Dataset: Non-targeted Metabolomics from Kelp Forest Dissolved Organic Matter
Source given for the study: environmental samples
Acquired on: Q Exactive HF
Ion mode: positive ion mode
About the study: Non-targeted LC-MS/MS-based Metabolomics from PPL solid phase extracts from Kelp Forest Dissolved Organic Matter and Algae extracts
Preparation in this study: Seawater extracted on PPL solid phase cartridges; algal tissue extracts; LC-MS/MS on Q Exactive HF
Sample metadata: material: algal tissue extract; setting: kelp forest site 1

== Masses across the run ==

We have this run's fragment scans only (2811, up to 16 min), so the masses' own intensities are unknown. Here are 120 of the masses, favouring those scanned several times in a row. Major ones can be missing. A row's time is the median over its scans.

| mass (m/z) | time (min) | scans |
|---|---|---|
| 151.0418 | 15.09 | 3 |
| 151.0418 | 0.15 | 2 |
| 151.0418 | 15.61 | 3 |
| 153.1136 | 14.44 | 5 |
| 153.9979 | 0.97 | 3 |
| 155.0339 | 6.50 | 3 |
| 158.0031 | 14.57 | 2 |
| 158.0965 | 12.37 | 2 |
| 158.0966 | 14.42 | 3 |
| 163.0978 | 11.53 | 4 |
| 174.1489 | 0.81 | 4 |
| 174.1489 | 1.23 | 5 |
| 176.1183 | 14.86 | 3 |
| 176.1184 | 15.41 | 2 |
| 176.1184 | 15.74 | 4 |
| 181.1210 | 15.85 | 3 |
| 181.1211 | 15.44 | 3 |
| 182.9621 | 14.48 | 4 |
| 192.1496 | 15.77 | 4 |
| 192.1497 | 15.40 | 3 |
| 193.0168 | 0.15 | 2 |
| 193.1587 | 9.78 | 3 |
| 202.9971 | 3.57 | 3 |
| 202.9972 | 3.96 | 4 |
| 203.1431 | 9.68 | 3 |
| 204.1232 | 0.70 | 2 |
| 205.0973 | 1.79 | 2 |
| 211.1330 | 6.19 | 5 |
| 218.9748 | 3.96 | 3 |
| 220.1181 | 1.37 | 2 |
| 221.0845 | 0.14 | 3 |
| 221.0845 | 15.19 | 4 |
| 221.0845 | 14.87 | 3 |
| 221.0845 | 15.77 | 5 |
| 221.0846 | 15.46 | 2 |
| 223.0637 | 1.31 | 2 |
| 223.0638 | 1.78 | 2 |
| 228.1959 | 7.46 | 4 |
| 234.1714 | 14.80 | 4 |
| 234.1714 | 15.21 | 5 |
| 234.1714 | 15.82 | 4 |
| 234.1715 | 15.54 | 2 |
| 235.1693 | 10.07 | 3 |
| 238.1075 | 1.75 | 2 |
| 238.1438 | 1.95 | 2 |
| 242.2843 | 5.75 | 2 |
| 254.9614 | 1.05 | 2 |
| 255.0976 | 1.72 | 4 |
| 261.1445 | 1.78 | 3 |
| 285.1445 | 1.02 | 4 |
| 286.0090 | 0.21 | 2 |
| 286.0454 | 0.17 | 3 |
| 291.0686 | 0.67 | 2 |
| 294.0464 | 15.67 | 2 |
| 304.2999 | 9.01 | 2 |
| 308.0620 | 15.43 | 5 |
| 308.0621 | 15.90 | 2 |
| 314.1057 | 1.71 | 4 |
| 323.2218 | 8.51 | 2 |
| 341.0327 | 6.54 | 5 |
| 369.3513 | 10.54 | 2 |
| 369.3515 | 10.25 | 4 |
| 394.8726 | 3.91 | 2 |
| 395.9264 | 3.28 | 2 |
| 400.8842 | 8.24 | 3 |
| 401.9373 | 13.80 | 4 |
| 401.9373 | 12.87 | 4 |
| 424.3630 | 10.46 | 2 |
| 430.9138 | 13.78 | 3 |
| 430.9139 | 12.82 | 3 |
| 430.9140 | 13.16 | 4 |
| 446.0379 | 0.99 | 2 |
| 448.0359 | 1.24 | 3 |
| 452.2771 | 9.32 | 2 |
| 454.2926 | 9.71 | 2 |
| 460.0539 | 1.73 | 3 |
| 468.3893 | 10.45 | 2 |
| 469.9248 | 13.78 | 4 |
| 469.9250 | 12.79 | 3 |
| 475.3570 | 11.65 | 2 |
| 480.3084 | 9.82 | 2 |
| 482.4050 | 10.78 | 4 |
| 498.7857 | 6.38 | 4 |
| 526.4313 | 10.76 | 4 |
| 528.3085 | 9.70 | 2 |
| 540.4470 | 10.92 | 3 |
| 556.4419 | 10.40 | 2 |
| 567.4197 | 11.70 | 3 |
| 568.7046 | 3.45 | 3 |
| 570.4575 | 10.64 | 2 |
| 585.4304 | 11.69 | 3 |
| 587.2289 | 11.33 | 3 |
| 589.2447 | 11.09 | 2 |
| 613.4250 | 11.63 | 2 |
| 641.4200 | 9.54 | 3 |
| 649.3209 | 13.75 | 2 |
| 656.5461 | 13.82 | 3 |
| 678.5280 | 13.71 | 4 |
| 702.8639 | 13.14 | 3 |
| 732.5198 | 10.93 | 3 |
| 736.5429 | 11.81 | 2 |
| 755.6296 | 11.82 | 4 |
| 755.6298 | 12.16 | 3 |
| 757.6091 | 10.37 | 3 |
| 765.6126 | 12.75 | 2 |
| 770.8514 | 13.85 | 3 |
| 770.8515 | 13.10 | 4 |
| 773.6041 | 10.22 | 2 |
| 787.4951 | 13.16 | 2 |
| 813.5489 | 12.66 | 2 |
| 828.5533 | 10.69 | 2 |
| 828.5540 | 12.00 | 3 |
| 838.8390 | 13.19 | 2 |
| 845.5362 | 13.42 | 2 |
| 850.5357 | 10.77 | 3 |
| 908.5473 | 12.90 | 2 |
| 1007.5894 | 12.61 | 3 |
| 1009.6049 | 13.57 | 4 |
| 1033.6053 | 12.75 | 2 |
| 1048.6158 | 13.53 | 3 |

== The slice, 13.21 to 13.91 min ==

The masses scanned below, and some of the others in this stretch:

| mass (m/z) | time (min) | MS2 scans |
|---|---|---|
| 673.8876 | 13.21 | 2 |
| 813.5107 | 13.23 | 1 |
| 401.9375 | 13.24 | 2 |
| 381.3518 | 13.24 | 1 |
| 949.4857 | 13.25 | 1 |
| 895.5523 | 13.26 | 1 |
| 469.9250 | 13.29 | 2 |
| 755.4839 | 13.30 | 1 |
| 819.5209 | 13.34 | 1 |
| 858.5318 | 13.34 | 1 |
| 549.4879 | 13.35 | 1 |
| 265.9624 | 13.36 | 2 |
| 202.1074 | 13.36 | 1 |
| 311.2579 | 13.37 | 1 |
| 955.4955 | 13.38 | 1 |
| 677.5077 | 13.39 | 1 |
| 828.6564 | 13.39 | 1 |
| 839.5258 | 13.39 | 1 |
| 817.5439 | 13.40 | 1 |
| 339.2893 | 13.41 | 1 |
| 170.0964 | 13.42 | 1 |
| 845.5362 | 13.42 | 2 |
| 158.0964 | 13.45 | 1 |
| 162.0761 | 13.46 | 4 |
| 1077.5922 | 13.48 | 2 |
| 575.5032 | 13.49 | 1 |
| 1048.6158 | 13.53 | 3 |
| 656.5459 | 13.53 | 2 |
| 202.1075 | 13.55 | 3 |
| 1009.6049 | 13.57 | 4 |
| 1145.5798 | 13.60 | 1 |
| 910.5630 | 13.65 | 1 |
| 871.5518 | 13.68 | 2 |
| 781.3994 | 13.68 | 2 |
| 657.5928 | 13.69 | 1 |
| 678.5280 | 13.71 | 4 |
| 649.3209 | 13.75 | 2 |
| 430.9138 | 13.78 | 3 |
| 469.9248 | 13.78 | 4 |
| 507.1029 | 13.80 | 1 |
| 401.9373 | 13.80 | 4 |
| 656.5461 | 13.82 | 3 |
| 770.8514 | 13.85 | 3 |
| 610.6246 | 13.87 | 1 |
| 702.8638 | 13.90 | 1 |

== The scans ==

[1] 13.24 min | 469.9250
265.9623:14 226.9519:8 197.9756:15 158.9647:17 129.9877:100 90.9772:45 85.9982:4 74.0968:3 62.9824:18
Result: Reads as inorganic or metal-containing ion. Confidence 0.80.

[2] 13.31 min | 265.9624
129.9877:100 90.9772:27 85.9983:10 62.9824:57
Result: Reads as inorganic or metal-containing ion. Confidence 0.80.

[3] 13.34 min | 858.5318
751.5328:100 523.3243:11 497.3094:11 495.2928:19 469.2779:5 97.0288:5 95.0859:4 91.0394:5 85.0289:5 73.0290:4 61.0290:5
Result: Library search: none. No confident formula. Small ions: 97.0288 C5H5O2+, 85.0289 C4H5O2+.

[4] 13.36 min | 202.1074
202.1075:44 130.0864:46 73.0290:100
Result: Composition C9H16NO4+; not identified further. Confidence 0.99. Likely class: Carboxylic acids and derivatives.
Peak formulas, by exact mass:
  73.0290 C3H5O2+
  130.0864 C6H12NO2+ (C3H4O2 lost)
  202.1075 C9H16NO4+ (precursor)

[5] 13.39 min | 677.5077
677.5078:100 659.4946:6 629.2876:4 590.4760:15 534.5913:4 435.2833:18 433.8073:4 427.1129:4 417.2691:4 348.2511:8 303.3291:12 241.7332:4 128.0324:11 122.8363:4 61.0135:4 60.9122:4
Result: Best ion formula, uncertain: C37H70N2NaO7+. The call may need more than this one scan.

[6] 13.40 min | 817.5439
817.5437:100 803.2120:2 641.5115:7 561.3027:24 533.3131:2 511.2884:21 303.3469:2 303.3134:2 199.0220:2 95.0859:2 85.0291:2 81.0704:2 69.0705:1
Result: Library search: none. No confident formula. Small ions: 95.0859 C7H11+, 85.0291 C4H5O2+, 81.0704 C6H9+.

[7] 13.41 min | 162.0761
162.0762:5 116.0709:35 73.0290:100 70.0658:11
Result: Composition C6H12NO4+; not identified further. Confidence 0.99.
Peak formulas, by exact mass:
  70.0658 C4H8N+ (C2H4O4 lost)
  73.0290 C3H5O2+ (C3H7NO2 lost)
  116.0709 C5H10NO2+ (CH2O2 lost)
  162.0762 C6H12NO4+ (precursor)

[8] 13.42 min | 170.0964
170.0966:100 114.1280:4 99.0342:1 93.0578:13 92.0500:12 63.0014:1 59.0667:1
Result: Composition C12H12N+; not identified further. Confidence 1.00. Likely class: Benzene and substituted derivatives.
Peak formulas, by exact mass:
  92.0500 C6H6N+ (C6H6 lost)
  93.0578 C6H7N+•
  170.0966 C12H12N+ (precursor)

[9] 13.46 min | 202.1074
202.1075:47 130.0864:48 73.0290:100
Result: Composition C9H16NO4+; not identified further. Confidence 0.99. Likely class: Carboxylic acids and derivatives.
Peak formulas, by exact mass:
  73.0290 C3H5O2+
  130.0864 C6H12NO2+ (C3H4O2 lost)
  202.1075 C9H16NO4+ (precursor)

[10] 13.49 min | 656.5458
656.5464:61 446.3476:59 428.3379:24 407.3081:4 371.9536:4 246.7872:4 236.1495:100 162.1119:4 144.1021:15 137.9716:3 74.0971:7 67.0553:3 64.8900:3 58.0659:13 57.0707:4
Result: Fragments are those of a DGTS or DGTA betaine lipid. Mass fits DGTS 28:0, C38H73NO7, as [M+H]+.
Peak formulas, by exact mass:
  58.0659 C3H8N+
  74.0971 C4H12N+
  144.1021 C7H14NO2+
  162.1119 C7H16NO3+
  236.1495 C10H22NO5+
  428.3379 C24H46NO5+
  446.3476 C24H48NO6+
  656.5464 C38H74NO7+ (precursor)

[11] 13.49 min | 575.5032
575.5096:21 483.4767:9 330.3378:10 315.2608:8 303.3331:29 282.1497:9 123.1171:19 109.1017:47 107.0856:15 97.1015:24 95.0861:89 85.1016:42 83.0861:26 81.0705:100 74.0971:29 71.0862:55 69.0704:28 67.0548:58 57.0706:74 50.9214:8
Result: Ion C37H67O4+, likely [M+H-H2O]+ of C37H68O5; structure open. Confidence 0.90. Likely class: Glycerolipids.
Peak formulas, by exact mass:
  57.0706 C4H9+
  67.0548 C5H7+
  69.0704 C5H9+
  71.0862 C5H11+
  81.0705 C6H9+
  83.0861 C6H11+
  85.1016 C6H13+
  95.0861 C7H11+
  97.1015 C7H13+
  107.0856 C8H11+
  109.1017 C8H13+
  123.1171 C9H15+
  575.5096 C37H67O4+ (precursor)

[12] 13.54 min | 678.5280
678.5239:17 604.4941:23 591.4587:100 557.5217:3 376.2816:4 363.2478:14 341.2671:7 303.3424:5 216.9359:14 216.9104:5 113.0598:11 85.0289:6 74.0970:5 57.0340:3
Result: Composition C38H73NNaO7+; not identified further. This ion alone may not settle the call.

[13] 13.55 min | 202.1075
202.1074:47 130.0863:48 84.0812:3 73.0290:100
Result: Composition C9H16NO4+; not identified further. Confidence 0.99. Likely class: Carboxylic acids and derivatives.
Peak formulas, by exact mass:
  73.0290 C3H5O2+
  130.0863 C6H12NO2+ (C3H4O2 lost)
  202.1074 C9H16NO4+ (precursor)

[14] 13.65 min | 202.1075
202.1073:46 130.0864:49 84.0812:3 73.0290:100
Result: Composition C9H16NO4+; not identified further. Confidence 0.99. Likely class: Carboxylic acids and derivatives.
Peak formulas, by exact mass:
  73.0290 C3H5O2+
  130.0864 C6H12NO2+ (C3H4O2 lost)
  202.1073 C9H16NO4+ (precursor)

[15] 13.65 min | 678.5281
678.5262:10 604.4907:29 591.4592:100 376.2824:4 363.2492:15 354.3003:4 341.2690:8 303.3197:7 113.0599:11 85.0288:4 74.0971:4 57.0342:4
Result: Best ion formula, uncertain: C38H73NNaO7+.
Peak formulas, by exact mass:
  74.0971 C4H12N+
  85.0288 C4H5O2+
  113.0599 C6H9O2+
  341.2690 C20H37O4+
  354.3003 C21H40NO3+
  591.4592 C34H64NaO6+ (C4H9NO lost)
  604.4907 C35H67NNaO5+ (C3H6O2 lost)
  678.5262 C38H73NNaO7+ (precursor)

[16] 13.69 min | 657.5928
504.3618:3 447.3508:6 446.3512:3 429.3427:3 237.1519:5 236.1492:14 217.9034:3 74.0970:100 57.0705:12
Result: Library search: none. Formula candidates: C42H77N2O3+ 0.31. Small ions: 74.0970 C4H12N+.

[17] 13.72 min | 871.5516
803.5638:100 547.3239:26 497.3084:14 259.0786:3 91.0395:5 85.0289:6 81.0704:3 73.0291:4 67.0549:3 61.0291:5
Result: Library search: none. No confident formula. Small ions: 91.0395 C3H7O3+, 85.0289 C4H5O2+.

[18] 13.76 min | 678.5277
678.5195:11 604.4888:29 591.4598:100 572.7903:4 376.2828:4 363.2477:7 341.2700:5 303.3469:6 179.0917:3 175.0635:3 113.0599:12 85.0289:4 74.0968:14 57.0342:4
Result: Best ion formula, uncertain: C38H73NNaO7+.
Peak formulas, by exact mass:
  57.0342 C3H5O+
  74.0968 C4H12N+
  113.0599 C6H9O2+
  341.2700 C20H37O4+
  376.2828 C21H39NNaO3+
  591.4598 C34H64NaO6+ (C4H9NO lost)

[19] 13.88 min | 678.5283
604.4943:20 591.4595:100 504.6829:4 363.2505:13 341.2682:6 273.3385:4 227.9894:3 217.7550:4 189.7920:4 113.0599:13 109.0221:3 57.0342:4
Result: Best ion formula, uncertain: C38H73NNaO7+.
Peak formulas, by exact mass:
  57.0342 C3H5O+
  113.0599 C6H9O2+
  363.2505 C20H36NaO4+
  591.4595 C34H64NaO6+ (C4H9NO lost)

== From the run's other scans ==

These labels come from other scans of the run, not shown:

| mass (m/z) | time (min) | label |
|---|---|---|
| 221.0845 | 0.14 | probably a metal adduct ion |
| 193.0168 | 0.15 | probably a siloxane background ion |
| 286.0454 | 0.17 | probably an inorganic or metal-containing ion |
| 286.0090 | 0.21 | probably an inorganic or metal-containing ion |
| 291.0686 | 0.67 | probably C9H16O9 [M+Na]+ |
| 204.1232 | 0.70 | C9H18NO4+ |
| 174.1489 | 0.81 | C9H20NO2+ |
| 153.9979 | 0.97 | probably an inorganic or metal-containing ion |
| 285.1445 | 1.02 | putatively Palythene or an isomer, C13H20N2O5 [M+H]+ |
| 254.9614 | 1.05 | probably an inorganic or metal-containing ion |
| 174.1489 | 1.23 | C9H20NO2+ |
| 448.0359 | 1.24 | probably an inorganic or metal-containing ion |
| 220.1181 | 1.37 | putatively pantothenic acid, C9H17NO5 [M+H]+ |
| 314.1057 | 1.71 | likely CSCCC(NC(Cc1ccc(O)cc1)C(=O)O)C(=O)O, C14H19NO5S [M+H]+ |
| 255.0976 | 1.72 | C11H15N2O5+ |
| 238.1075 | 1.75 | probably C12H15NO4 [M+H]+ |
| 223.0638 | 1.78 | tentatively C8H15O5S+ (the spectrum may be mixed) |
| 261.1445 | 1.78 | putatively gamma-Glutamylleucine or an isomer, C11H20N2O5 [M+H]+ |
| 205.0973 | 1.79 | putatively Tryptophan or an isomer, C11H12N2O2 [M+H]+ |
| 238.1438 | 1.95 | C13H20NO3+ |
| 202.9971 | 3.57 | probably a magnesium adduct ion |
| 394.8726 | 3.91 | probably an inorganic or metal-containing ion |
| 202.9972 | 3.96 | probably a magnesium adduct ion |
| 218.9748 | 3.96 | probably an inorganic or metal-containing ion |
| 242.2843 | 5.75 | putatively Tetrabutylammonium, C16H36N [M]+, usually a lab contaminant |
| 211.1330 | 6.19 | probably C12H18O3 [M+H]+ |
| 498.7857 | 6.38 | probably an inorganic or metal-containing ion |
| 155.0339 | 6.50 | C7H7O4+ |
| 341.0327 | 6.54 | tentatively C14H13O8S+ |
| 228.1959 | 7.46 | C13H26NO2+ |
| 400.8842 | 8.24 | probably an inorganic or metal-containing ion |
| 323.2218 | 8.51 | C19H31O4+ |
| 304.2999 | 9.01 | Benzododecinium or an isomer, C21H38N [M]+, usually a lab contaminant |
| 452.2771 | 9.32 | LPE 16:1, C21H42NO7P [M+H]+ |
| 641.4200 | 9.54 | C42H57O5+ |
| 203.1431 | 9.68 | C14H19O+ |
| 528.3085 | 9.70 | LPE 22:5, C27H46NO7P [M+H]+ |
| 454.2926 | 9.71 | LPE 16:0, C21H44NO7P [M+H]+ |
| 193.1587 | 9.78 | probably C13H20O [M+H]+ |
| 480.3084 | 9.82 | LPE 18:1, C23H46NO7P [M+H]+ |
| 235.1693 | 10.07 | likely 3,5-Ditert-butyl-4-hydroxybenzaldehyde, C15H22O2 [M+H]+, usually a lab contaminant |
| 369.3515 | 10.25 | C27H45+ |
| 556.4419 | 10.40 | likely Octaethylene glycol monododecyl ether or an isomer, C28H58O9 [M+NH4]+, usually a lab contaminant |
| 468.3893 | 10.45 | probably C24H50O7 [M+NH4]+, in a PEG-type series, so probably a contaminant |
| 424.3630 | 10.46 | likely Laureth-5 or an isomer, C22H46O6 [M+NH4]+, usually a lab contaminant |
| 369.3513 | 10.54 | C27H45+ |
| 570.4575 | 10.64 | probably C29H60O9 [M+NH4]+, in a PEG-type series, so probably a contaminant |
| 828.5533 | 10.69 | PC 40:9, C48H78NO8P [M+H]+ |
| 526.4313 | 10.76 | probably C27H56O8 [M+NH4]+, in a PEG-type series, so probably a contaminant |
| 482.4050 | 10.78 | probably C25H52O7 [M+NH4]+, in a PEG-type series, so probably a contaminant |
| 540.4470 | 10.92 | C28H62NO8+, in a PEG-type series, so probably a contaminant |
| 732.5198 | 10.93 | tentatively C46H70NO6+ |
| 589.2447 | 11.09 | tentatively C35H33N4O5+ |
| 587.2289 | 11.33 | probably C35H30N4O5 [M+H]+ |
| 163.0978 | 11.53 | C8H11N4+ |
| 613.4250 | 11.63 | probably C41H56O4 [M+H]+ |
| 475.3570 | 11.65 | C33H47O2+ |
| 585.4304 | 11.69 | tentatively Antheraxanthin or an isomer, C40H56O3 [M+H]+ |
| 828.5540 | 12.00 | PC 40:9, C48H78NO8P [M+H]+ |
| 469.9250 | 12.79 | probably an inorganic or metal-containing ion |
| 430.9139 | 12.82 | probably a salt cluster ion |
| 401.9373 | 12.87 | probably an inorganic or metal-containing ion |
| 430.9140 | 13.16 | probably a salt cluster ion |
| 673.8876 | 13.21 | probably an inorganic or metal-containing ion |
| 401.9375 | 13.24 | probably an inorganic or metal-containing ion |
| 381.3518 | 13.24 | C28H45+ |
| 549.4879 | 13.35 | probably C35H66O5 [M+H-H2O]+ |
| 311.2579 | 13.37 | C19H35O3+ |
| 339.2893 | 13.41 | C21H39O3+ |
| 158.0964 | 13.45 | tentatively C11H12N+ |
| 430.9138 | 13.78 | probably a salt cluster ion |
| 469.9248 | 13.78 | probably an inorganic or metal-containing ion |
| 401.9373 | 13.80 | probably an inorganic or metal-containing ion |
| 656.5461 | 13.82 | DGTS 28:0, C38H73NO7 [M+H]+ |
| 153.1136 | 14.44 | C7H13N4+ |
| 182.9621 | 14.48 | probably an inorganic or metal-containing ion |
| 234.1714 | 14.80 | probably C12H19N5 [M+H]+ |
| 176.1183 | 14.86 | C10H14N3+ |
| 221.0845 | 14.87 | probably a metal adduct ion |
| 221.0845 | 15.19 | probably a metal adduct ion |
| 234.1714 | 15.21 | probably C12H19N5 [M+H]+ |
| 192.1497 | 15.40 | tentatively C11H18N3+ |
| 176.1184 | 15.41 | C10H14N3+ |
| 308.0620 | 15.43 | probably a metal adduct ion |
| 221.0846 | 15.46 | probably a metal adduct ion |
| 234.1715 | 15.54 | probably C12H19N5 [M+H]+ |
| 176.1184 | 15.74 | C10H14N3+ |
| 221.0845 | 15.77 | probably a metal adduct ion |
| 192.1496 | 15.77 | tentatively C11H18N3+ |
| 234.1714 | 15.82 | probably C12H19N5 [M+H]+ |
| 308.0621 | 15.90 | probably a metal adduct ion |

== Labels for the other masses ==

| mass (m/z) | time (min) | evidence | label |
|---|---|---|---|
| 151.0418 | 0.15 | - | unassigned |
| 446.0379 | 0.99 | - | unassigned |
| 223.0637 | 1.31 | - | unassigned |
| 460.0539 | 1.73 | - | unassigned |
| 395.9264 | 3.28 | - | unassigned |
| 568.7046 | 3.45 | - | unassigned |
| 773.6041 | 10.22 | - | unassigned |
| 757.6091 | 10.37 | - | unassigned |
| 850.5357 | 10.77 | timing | probably [M+Na]+ of the molecule that gives 828.5533 (PC 40:9) |
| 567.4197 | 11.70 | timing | probably [M+H-H2O]+ of the molecule that gives 585.4304 (tentatively Antheraxanthin or an isomer) |
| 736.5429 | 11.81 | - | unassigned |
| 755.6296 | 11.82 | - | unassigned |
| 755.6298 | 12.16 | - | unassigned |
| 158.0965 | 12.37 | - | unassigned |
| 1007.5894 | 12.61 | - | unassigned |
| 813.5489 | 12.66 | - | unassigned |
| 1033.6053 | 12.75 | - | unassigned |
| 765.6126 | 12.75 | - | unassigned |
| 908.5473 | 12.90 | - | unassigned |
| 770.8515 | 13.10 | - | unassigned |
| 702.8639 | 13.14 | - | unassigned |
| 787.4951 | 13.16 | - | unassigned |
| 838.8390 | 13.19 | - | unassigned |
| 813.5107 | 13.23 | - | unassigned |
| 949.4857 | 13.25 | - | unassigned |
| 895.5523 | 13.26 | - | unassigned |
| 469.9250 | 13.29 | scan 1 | probably an inorganic or metal-containing ion |
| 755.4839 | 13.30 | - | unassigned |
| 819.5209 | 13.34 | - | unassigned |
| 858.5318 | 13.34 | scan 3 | unassigned |
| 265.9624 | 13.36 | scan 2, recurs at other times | probably an inorganic or metal-containing ion (perhaps background, or a peak's tail) |
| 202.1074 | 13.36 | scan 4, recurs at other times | C9H16NO4+ (perhaps background, or a peak's tail) |
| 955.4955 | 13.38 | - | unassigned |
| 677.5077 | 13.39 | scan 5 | tentatively C37H70N2NaO7+ |
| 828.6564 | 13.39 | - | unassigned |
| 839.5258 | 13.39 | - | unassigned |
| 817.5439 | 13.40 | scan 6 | unassigned |
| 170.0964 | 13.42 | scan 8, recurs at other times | C12H12N+ (perhaps background, or a peak's tail) |
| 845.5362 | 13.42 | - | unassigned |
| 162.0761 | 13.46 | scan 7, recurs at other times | C6H12NO4+ (perhaps background, or a peak's tail) |
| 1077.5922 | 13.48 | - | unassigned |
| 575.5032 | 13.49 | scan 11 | probably C37H68O5 [M+H-H2O]+ |
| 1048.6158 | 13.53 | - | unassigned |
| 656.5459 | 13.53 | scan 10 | DGTS 28:0, C38H73NO7 [M+H]+ |
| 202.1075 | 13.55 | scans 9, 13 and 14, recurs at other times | C9H16NO4+ (perhaps background, or a peak's tail) |
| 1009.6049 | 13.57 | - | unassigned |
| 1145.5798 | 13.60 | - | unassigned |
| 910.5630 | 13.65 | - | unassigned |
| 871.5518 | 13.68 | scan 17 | unassigned |
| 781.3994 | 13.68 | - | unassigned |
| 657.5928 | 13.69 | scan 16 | unassigned |
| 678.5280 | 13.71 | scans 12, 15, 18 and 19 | probably C38H73NNaO7+ |
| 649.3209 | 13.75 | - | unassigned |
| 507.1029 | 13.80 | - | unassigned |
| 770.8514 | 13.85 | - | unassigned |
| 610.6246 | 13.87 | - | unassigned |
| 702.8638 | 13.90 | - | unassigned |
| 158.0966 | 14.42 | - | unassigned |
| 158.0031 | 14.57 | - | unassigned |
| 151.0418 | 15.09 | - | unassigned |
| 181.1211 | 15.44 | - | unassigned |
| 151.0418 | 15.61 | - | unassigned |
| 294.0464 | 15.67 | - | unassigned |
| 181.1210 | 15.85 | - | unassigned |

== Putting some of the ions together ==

- At 10.69 min, 2 masses probably come from one molecule, PC 40:9 (C48H78NO8P): 828.5533 [M+H]+ and 850.5357 [M+Na]+.
- At 11.69 min, 2 masses probably come from one molecule, tentatively Antheraxanthin or an isomer (C40H56O3): 585.4304 [M+H]+ and 567.4197 [M+H-H2O]+.